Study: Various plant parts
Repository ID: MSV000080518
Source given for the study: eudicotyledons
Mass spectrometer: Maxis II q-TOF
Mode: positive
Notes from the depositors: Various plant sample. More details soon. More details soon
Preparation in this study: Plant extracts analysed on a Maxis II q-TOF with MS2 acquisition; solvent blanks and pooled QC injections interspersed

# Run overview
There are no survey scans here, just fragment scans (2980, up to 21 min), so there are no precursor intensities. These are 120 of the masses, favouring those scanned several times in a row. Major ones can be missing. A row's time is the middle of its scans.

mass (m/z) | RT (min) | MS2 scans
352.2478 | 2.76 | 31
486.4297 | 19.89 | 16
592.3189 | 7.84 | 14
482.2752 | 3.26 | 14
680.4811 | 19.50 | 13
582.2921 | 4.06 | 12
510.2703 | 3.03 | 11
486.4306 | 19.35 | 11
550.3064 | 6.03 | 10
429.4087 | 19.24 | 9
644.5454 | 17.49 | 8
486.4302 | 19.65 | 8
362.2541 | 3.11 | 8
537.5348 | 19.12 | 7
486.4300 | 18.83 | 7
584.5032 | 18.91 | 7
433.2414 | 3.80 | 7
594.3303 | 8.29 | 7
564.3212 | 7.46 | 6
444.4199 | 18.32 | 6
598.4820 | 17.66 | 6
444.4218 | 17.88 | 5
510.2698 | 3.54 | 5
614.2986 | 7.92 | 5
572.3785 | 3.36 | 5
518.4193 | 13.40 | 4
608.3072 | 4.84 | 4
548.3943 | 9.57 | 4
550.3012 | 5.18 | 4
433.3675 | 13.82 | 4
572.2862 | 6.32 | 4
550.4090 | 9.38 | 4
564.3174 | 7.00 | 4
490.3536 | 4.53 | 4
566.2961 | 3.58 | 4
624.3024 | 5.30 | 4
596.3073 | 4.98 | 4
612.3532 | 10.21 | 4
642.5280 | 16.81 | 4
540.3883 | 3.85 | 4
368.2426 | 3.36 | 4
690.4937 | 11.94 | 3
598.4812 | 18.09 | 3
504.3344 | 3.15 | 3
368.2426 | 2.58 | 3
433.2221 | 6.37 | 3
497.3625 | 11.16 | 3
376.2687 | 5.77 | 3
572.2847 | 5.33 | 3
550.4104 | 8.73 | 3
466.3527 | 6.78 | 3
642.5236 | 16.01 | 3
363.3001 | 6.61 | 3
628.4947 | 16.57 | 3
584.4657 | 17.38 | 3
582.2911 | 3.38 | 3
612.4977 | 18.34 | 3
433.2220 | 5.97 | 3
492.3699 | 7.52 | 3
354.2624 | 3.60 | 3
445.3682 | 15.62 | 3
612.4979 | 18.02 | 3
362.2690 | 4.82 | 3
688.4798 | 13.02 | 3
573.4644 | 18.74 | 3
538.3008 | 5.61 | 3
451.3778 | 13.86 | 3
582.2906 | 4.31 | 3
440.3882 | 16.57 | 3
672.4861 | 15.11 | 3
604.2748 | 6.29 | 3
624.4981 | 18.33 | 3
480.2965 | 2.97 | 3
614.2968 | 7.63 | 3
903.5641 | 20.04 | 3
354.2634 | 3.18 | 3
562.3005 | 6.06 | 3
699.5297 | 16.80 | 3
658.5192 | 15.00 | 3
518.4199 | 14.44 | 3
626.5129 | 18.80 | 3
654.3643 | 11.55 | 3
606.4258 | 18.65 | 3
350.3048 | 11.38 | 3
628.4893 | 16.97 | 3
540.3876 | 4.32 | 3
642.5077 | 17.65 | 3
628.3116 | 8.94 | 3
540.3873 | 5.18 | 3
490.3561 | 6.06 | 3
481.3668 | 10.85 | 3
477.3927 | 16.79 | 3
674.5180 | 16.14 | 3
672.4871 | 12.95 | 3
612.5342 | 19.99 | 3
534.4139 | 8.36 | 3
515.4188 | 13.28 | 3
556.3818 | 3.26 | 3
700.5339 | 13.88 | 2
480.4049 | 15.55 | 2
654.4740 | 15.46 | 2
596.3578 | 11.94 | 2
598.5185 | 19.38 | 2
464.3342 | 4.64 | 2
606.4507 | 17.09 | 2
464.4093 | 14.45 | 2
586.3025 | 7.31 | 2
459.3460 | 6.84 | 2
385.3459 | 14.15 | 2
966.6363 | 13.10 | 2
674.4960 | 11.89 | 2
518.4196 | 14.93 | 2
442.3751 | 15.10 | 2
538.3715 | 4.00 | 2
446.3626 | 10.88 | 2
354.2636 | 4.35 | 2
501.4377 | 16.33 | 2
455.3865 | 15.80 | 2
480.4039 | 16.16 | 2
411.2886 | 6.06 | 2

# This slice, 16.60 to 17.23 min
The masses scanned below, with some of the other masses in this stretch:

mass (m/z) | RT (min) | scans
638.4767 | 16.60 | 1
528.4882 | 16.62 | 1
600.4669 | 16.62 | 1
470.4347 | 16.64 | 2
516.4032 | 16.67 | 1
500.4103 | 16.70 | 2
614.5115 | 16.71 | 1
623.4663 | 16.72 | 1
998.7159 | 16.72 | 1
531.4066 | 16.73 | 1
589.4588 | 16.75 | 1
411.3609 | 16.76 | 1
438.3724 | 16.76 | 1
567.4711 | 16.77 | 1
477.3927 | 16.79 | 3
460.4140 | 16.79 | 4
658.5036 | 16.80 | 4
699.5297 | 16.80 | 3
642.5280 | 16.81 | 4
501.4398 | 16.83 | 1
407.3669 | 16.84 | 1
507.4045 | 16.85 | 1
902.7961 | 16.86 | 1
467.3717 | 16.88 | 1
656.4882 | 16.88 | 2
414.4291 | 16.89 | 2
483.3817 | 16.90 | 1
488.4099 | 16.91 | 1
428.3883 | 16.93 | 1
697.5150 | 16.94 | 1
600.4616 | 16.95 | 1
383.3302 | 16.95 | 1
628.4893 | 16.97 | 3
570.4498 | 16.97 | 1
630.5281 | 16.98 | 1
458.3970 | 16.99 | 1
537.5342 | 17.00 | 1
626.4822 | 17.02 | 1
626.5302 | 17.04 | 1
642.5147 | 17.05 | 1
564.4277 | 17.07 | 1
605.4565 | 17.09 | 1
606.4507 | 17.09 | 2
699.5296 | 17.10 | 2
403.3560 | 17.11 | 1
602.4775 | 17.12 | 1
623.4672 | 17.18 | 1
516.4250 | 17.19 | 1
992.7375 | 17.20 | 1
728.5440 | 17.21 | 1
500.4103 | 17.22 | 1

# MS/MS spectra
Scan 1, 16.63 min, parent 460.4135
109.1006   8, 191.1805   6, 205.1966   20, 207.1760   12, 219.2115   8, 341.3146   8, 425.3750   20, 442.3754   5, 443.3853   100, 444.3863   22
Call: C30H54NO2+; most likely C30H50O2 as [M+NH4]+. No structure assigned. (p = 0.95).
Fragment ions:
  m/z 109.1006 C8H13+
  m/z 205.1966 C15H25+
  m/z 207.1760 C14H23O+
  m/z 219.2115 C16H27+
  m/z 425.3750 C30H49O+
  m/z 443.3853 C30H51O2+

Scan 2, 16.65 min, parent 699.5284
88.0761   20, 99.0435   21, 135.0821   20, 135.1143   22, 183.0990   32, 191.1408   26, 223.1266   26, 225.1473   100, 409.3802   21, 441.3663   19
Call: The ion is C42H71N2O6+. Another ion of the same compound would help confirm this. (p = 0.91).
Fragment ions:
  m/z 88.0761 C4H10NO+
  m/z 99.0435 C5H7O2+
  m/z 135.0821 C9H11O+
  m/z 183.0990 C5H15N2O5+
  m/z 223.1266 C8H19N2O5+
  m/z 225.1473 C13H21O3+
  m/z 441.3663 C25H49N2O4+

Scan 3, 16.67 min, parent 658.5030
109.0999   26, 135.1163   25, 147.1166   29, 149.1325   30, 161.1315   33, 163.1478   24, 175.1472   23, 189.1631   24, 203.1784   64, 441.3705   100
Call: C40H68NO6+; most likely C40H64O6 as [M+NH4]+. No structure assigned. (p = 0.93).
Fragment ions:
  m/z 109.0999 C8H13+
  m/z 147.1166 C11H15+
  m/z 175.1472 C13H19+
  m/z 441.3705 C30H49O2+

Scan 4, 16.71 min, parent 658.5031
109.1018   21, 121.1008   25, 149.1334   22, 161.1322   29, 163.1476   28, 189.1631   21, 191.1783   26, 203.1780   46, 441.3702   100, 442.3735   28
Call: C40H68NO6+; most likely C40H64O6 as [M+NH4]+. No structure assigned. (p = 0.93).
Fragment ions:
  m/z 109.1018 C8H13+
  m/z 441.3702 C30H49O2+

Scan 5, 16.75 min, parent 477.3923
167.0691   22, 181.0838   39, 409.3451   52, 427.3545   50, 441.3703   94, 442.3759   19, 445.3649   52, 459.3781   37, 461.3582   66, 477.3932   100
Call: C30H53O4+; most likely C30H52O4 as [M+H]+. No structure assigned. (p = 0.87).
Fragment ions:
  m/z 167.0691 C9H11O3+
  m/z 181.0838 C10H13O3+
  m/z 409.3451 C29H45O+
  m/z 427.3545 C29H47O2+
  m/z 441.3703 C30H49O2+
  m/z 445.3649 C29H49O3+
  m/z 459.3781 C30H51O3+
  m/z 461.3582 C29H49O4+
  m/z 477.3932 C30H53O4+ (precursor)

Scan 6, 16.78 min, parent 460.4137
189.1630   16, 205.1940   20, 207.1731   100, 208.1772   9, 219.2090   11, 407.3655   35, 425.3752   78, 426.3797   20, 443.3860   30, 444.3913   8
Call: The ion is C30H54NO2+. (p = 0.99).
Fragment ions:
  m/z 205.1940 C15H25+
  m/z 207.1731 C14H23O+
  m/z 219.2090 C16H27+
  m/z 407.3655 C30H47+
  m/z 425.3752 C30H49O+
  m/z 443.3860 C30H51O2+

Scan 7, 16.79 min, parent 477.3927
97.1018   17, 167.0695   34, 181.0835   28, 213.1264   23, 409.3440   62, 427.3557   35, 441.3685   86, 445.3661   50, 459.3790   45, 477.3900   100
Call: The ion is C30H53O4+. (p = 0.97). Likely class: Prenol lipids.
Fragment ions:
  m/z 97.1018 C7H13+
  m/z 167.0695 C9H11O3+
  m/z 181.0835 C10H13O3+
  m/z 213.1264 C15H17O+
  m/z 409.3440 C29H45O+
  m/z 427.3557 C29H47O2+
  m/z 441.3685 C30H49O2+
  m/z 445.3661 C29H49O3+
  m/z 459.3790 C30H51O3+
  m/z 477.3900 C30H53O4+ (precursor)

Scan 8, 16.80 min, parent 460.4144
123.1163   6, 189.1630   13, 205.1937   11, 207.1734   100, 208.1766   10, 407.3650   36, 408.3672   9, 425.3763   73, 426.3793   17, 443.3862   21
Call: C30H54NO2+; most likely C30H50O2 as [M+NH4]+. No structure assigned. (p = 0.99).
Fragment ions:
  m/z 205.1937 C15H25+
  m/z 207.1734 C14H23O+
  m/z 407.3650 C30H47+
  m/z 425.3763 C30H49O+
  m/z 443.3862 C30H51O2+

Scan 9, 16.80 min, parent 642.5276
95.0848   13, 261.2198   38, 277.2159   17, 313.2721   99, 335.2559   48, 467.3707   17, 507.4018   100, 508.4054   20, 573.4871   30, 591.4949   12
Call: C37H72NO7+; most likely C37H68O7 as [M+NH4]+. No structure assigned. This scan alone may not settle the call. (p = 0.70).
Fragment ions:
  m/z 95.0848 C7H11+
  m/z 261.2198 C18H29O+
  m/z 277.2159 C18H29O2+
  m/z 313.2721 C19H37O3+
  m/z 335.2559 C21H35O3+
  m/z 467.3707 C28H51O5+

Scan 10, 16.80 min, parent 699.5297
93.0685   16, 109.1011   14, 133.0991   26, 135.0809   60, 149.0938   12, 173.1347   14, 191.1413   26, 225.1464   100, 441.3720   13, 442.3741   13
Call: Ion formula probably C42H71N2O6+. (p = 0.57).
Possible structures for C42H70N2O6 [M+H]+ (probability):
  C=C(C=CC=C(CO)C1CCC2(C(CCCO)C(=C(C)C=O)CCC2(O)CCNC)C1O)CCC=C(C)CNC(CCOC)C1CCCCC1: 38%
  not listed: 62%
Fragment ions:
  m/z 93.0685 C7H9+
  m/z 109.1011 C8H13+
  m/z 133.0991 C10H13+
  m/z 135.0809 C9H11O+
  m/z 191.1413 C13H19O+

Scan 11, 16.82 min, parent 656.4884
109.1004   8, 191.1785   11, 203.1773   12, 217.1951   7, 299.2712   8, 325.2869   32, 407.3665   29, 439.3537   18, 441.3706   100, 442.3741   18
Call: Ion formula probably C40H66NO6+. (p = 0.75).
Fragment ions:
  m/z 109.1004 C8H13+
  m/z 217.1951 C16H25+
  m/z 299.2712 C22H35+
  m/z 325.2869 C24H37+
  m/z 407.3665 C30H47+
  m/z 439.3537 C30H47O2+
  m/z 441.3706 C30H49O2+

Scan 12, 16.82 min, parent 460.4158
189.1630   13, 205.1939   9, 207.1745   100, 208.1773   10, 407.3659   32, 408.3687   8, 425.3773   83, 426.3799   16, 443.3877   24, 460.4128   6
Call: The ion is C30H54NO2+. (p = 0.99).
Fragment ions:
  m/z 205.1939 C15H25+
  m/z 207.1745 C14H23O+
  m/z 407.3659 C30H47+
  m/z 425.3773 C30H49O+
  m/z 443.3877 C30H51O2+
  m/z 460.4128 C30H54NO2+ (precursor)

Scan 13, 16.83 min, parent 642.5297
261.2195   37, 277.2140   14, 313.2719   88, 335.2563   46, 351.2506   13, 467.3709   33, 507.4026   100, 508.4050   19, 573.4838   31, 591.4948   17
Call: Ion formula probably C37H72NO7+. (p = 0.56).
Fragment ions:
  m/z 261.2195 C18H29O+
  m/z 277.2140 C18H29O2+
  m/z 313.2719 C19H37O3+
  m/z 335.2563 C21H35O3+
  m/z 351.2506 C21H35O4+
  m/z 467.3709 C28H51O5+

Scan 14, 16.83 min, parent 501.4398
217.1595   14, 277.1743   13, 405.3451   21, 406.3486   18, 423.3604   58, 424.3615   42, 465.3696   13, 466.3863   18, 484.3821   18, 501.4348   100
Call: Formula candidates: C32H57N2O2+ 0.31. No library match.

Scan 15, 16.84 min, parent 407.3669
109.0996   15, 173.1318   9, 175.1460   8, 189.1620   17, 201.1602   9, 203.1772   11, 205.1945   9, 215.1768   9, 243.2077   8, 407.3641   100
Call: The ion is C30H47+. May be an in-source fragment. (p = 0.97).
Fragment ions:
  m/z 109.0996 C8H13+
  m/z 173.1318 C13H17+
  m/z 175.1460 C13H19+
  m/z 205.1945 C15H25+
  m/z 215.1768 C16H23+
  m/z 243.2077 C18H27+
  m/z 407.3641 C30H47+ (precursor)

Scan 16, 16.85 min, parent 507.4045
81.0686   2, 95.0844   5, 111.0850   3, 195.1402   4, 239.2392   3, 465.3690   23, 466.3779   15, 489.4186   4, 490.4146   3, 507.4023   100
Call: Ion formula probably C31H55O5+. This scan alone may not settle the call.

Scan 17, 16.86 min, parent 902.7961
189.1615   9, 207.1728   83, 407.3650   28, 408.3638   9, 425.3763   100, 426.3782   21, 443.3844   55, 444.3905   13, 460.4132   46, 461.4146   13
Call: C60H104NO4+; most likely C30H50O2 as [2M+NH4]+. No structure assigned. Another ion of the same compound would help confirm this. (p = 0.92).
Fragment ions:
  m/z 207.1728 C14H23O+
  m/z 407.3650 C30H47+
  m/z 408.3638 C29H46N+
  m/z 425.3763 C30H49O+
  m/z 443.3844 C30H51O2+
  m/z 460.4132 C30H54NO2+

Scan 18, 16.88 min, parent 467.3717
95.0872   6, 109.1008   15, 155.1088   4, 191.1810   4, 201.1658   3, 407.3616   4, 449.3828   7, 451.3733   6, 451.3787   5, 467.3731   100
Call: By mass alone: 95.0872 C7H11+. No confident formula. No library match.

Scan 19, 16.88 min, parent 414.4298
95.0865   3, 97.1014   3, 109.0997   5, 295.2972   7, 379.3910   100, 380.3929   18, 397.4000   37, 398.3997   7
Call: C26H56NO2+; most likely C26H52O2 as [M+NH4]+. No structure assigned. (p = 0.99). Likely class: Fatty Acyls.
Fragment ions:
  m/z 109.0997 C8H13+
  m/z 379.3910 C26H51O+
  m/z 397.4000 C26H53O2+
  m/z 398.3997 C25H52NO2+

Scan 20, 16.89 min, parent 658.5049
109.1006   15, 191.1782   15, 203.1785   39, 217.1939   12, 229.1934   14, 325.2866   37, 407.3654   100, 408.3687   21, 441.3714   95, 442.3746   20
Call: C40H68NO6+; most likely C40H64O6 as [M+NH4]+. No structure assigned. (p = 0.95).
Fragment ions:
  m/z 109.1006 C8H13+
  m/z 217.1939 C16H25+
  m/z 229.1934 C17H25+
  m/z 325.2866 C24H37+
  m/z 407.3654 C30H47+
  m/z 441.3714 C30H49O2+

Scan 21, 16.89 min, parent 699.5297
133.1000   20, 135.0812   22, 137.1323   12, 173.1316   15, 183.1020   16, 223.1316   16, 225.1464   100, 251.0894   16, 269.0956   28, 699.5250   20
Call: The ion is C42H71N2O6+. Another ion of the same compound would help confirm this. (p = 0.93).
Fragment ions:
  m/z 133.1000 C10H13+
  m/z 135.0812 C9H11O+
  m/z 137.1323 C10H17+
  m/z 173.1316 C13H17+
  m/z 183.1020 C10H15O3+
  m/z 223.1316 C13H19O3+
  m/z 251.0894 C13H15O5+
  m/z 269.0956 C20H13O+
  m/z 699.5250 C42H71N2O6+ (precursor)

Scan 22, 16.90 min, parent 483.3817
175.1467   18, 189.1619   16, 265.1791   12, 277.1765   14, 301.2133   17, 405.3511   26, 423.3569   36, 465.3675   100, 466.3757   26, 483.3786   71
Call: C32H51O3+; most likely C32H50O3 as [M+H]+. No structure assigned. (p = 0.83).
Fragment ions:
  m/z 175.1467 C13H19+
  m/z 265.1791 C16H25O3+
  m/z 277.1765 C17H25O3+
  m/z 301.2133 C20H29O2+
  m/z 405.3511 C30H45+
  m/z 423.3569 C30H47O+
  m/z 465.3675 C32H49O2+
  m/z 483.3786 C32H51O3+ (precursor)

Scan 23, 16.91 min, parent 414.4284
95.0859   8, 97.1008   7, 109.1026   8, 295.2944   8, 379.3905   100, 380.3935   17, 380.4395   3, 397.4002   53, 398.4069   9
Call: C26H56NO2+; most likely C26H52O2 as [M+NH4]+. No structure assigned. (p = 0.99).
Fragment ions:
  m/z 95.0859 C7H11+
  m/z 97.1008 C7H13+
  m/z 109.1026 C8H13+
  m/z 379.3905 C26H51O+
  m/z 397.4002 C26H53O2+

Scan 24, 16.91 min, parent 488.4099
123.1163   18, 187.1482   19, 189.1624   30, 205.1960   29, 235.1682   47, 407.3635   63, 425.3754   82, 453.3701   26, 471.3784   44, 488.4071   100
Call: Ion formula probably C31H54NO3+. (p = 0.80).
Fragment ions:
  m/z 187.1482 C14H19+
  m/z 205.1960 C15H25+
  m/z 235.1682 C15H23O2+
  m/z 407.3635 C30H47+
  m/z 425.3754 C30H49O+
  m/z 453.3701 C31H49O2+
  m/z 471.3784 C31H51O3+
  m/z 488.4071 C31H54NO3+ (precursor)

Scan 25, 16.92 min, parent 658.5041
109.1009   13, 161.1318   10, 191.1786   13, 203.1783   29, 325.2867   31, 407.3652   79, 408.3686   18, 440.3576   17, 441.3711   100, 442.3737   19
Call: C40H68NO6+; most likely C40H64O6 as [M+NH4]+. No structure assigned. (p = 0.94).
Fragment ions:
  m/z 109.1009 C8H13+
  m/z 325.2867 C24H37+
  m/z 407.3652 C30H47+
  m/z 441.3711 C30H49O2+

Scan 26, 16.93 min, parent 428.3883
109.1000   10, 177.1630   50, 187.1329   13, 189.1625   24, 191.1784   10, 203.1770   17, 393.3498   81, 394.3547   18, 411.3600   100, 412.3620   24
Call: The ion is C29H50NO+. (p = 1.00).
Fragment ions:
  m/z 109.1000 C8H13+
  m/z 177.1630 C13H21+
  m/z 393.3498 C29H45+
  m/z 411.3600 C29H47O+

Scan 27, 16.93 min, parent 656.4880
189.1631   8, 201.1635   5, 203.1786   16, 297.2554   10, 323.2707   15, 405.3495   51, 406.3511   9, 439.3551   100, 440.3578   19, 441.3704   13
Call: Ion formula probably C40H66NO6+. (p = 0.54).
Possible structures (probability):
  C=CCOC(=O)C12CCC(C(=C)C)C1C1CCC3C4(C)CCC(OC(=O)CC(C)(C)CC(=O)O)C(C)(C)C4CCC3(C)C1(C)CC2 as [M+NH4]+: 4%
  C=CCOC(=O)CC(C)(C)CC(=O)OC1CCC2(C)C(CCC3(C)C2CCC2C4C(C(=C)C)CCC4(C(=O)O)CCC23C)C1(C)C as [M+NH4]+: 4%
  C=C(C)C1CCC2(NC(=O)OC(C)(C)C)CCC3(C)C(CCC4C5(C)CCC(OC(=O)C(C)(C)CC(=O)O)C(C)(C)C5CCC43C)C12 as [M+H]+: 3%
  not listed: 89%
Fragment ions:
  m/z 201.1635 C15H21+
  m/z 297.2554 C22H33+
  m/z 323.2707 C24H35+
  m/z 405.3495 C30H45+
  m/z 439.3551 C30H47O2+
  m/z 441.3704 C30H49O2+

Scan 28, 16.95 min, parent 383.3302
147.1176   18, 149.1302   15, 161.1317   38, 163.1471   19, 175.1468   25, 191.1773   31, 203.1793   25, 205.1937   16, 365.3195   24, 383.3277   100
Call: The ion is C27H43O+. (p = 0.99).
Fragment ions:
  m/z 147.1176 C11H15+
  m/z 175.1468 C13H19+
  m/z 205.1937 C15H25+
  m/z 365.3195 C27H41+
  m/z 383.3277 C27H43O+ (precursor)

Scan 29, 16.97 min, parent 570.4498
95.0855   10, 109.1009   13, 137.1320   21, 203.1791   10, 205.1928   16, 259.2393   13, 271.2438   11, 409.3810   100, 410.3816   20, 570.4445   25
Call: The ion is C36H60NO4+. (p = 0.93).
Fragment ions:
  m/z 95.0855 C7H11+
  m/z 109.1009 C8H13+
  m/z 137.1320 C10H17+
  m/z 205.1928 C15H25+
  m/z 259.2393 C19H31+
  m/z 271.2438 C20H31+
  m/z 409.3810 C30H49+
  m/z 570.4445 C36H60NO4+ (precursor)

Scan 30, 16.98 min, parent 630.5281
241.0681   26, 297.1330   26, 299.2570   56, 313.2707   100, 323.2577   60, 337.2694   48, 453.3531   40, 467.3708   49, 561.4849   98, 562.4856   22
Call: Ion formula probably C36H72NO7+.
Fragment ions:
  m/z 299.2570 C18H35O3+
  m/z 313.2707 C19H37O3+
  m/z 323.2577 C20H35O3+
  m/z 337.2694 C21H37O3+

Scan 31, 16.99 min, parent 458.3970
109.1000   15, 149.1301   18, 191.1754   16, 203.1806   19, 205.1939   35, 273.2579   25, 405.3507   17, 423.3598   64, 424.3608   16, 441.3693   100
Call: C30H52NO2+; most likely C30H48O2 as [M+NH4]+. No structure assigned. (p = 0.90).
Fragment ions:
  m/z 109.1000 C8H13+
  m/z 205.1939 C15H25+
  m/z 273.2579 C20H33+
  m/z 405.3507 C30H45+
  m/z 423.3598 C30H47O+
  m/z 441.3693 C30H49O2+

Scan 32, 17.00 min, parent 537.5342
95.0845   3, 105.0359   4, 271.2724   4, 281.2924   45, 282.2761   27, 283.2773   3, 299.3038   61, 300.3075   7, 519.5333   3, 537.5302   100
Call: [M+H]+ of C34H68N2O2; a weak lead is N-[2-(hexadecanoylamino)ethyl]hexadecanamide, CCCCCCCCCCCCCCCC(=O)NCCNC(=O)CCCCCCCCCCCCCCC or something close to it. (p = 0.51).
Possible structures for C34H68N2O2 [M+H]+ (probability):
  N-[2-(hexadecanoylamino)ethyl]hexadecanamide, CCCCCCCCCCCCCCCC(=O)NCCNC(=O)CCCCCCCCCCCCCCC: 27%
  2-hexyl-N-[2-(2-hexyldecanoylamino)ethyl]decanamide, CCCCCCCCC(CCCCCC)C(=O)NCCNC(=O)C(CCCCCC)CCCCCCCC: 3%
  not listed: 70%
Fragment ions:
  m/z 95.0845 C7H11+
  m/z 271.2724 C16H35N2O+
  m/z 281.2924 C18H37N2+
  m/z 282.2761 C18H36NO+
  m/z 299.3038 C18H39N2O+
  m/z 537.5302 C34H69N2O2+ (precursor)

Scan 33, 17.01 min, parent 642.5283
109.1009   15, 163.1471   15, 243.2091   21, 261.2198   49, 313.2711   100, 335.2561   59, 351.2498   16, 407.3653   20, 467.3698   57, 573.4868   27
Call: C37H72NO7+; most likely C37H68O7 as [M+NH4]+. No structure assigned. This scan alone may not settle the call. (p = 0.71).
Fragment ions:
  m/z 109.1009 C8H13+
  m/z 243.2091 C18H27+
  m/z 261.2198 C18H29O+
  m/z 313.2711 C19H37O3+
  m/z 335.2561 C21H35O3+
  m/z 351.2498 C21H35O4+
  m/z 467.3698 C28H51O5+

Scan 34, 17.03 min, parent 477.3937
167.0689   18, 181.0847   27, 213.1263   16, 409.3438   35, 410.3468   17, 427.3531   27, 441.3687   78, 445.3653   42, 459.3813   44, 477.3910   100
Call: The ion is C30H53O4+. (p = 0.97). Likely class: Prenol lipids.
Fragment ions:
  m/z 167.0689 C9H11O3+
  m/z 181.0847 C10H13O3+
  m/z 213.1263 C15H17O+
  m/z 409.3438 C29H45O+
  m/z 427.3531 C29H47O2+
  m/z 441.3687 C30H49O2+
  m/z 445.3653 C29H49O3+
  m/z 459.3813 C30H51O3+
  m/z 477.3910 C30H53O4+ (precursor)

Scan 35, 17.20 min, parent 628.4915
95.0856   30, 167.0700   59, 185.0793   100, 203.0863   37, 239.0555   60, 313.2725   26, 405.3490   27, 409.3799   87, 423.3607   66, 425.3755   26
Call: No confident formula. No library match.

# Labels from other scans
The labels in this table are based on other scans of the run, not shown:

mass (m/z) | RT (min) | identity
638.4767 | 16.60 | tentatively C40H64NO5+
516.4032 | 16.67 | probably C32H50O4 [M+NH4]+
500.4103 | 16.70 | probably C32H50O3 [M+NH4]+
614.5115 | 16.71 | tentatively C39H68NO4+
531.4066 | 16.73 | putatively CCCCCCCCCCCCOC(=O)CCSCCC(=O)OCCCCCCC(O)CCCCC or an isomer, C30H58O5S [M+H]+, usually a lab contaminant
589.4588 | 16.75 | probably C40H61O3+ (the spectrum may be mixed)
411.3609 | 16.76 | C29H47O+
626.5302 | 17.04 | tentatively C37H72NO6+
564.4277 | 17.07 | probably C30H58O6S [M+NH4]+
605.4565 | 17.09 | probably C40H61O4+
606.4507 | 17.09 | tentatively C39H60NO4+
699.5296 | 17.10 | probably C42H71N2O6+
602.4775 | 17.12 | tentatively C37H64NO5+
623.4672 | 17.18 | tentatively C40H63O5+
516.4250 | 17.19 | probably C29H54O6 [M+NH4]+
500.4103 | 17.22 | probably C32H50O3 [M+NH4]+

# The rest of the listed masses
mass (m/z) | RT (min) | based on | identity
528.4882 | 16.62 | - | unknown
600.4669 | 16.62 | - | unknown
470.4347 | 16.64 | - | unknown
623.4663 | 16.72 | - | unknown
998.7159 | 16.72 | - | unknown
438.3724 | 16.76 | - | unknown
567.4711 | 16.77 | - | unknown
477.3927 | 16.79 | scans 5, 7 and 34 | probably C30H52O4 [M+H]+
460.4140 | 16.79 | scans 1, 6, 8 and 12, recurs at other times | probably C30H50O2 [M+NH4]+ (perhaps background, or a peak's tail)
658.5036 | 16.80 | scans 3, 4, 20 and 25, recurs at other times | probably C40H64O6 [M+NH4]+ (perhaps background, or a peak's tail)
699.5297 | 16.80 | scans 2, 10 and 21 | probably C42H71N2O6+
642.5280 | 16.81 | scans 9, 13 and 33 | probably C37H68O7 [M+NH4]+
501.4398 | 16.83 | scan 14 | unknown
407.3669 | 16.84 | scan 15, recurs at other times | C30H47+ (perhaps background, or a peak's tail)
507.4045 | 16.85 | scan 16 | tentatively C31H55O5+
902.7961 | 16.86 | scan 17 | probably C30H50O2 [2M+NH4]+
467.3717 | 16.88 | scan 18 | unknown
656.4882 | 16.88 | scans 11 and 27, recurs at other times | tentatively C40H66NO6+ (perhaps background, or a peak's tail)
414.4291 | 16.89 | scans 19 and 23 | probably C26H52O2 [M+NH4]+
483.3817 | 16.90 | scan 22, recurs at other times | probably C32H50O3 [M+H]+ (perhaps background, or a peak's tail)
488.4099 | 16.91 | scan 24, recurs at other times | tentatively C31H54NO3+ (perhaps background, or a peak's tail)
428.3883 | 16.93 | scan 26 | C29H50NO+
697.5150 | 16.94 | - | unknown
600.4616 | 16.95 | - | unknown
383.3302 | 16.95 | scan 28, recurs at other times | C27H43O+ (perhaps background, or a peak's tail)
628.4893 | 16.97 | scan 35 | unknown
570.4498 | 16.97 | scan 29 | C36H60NO4+
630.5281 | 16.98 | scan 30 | tentatively C36H72NO7+
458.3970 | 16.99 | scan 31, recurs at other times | probably C30H48O2 [M+NH4]+ (perhaps background, or a peak's tail)
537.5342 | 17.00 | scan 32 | tentatively N-[2-(hexadecanoylamino)ethyl]hexadecanamide or an isomer, C34H68N2O2 [M+H]+, usually a lab contaminant
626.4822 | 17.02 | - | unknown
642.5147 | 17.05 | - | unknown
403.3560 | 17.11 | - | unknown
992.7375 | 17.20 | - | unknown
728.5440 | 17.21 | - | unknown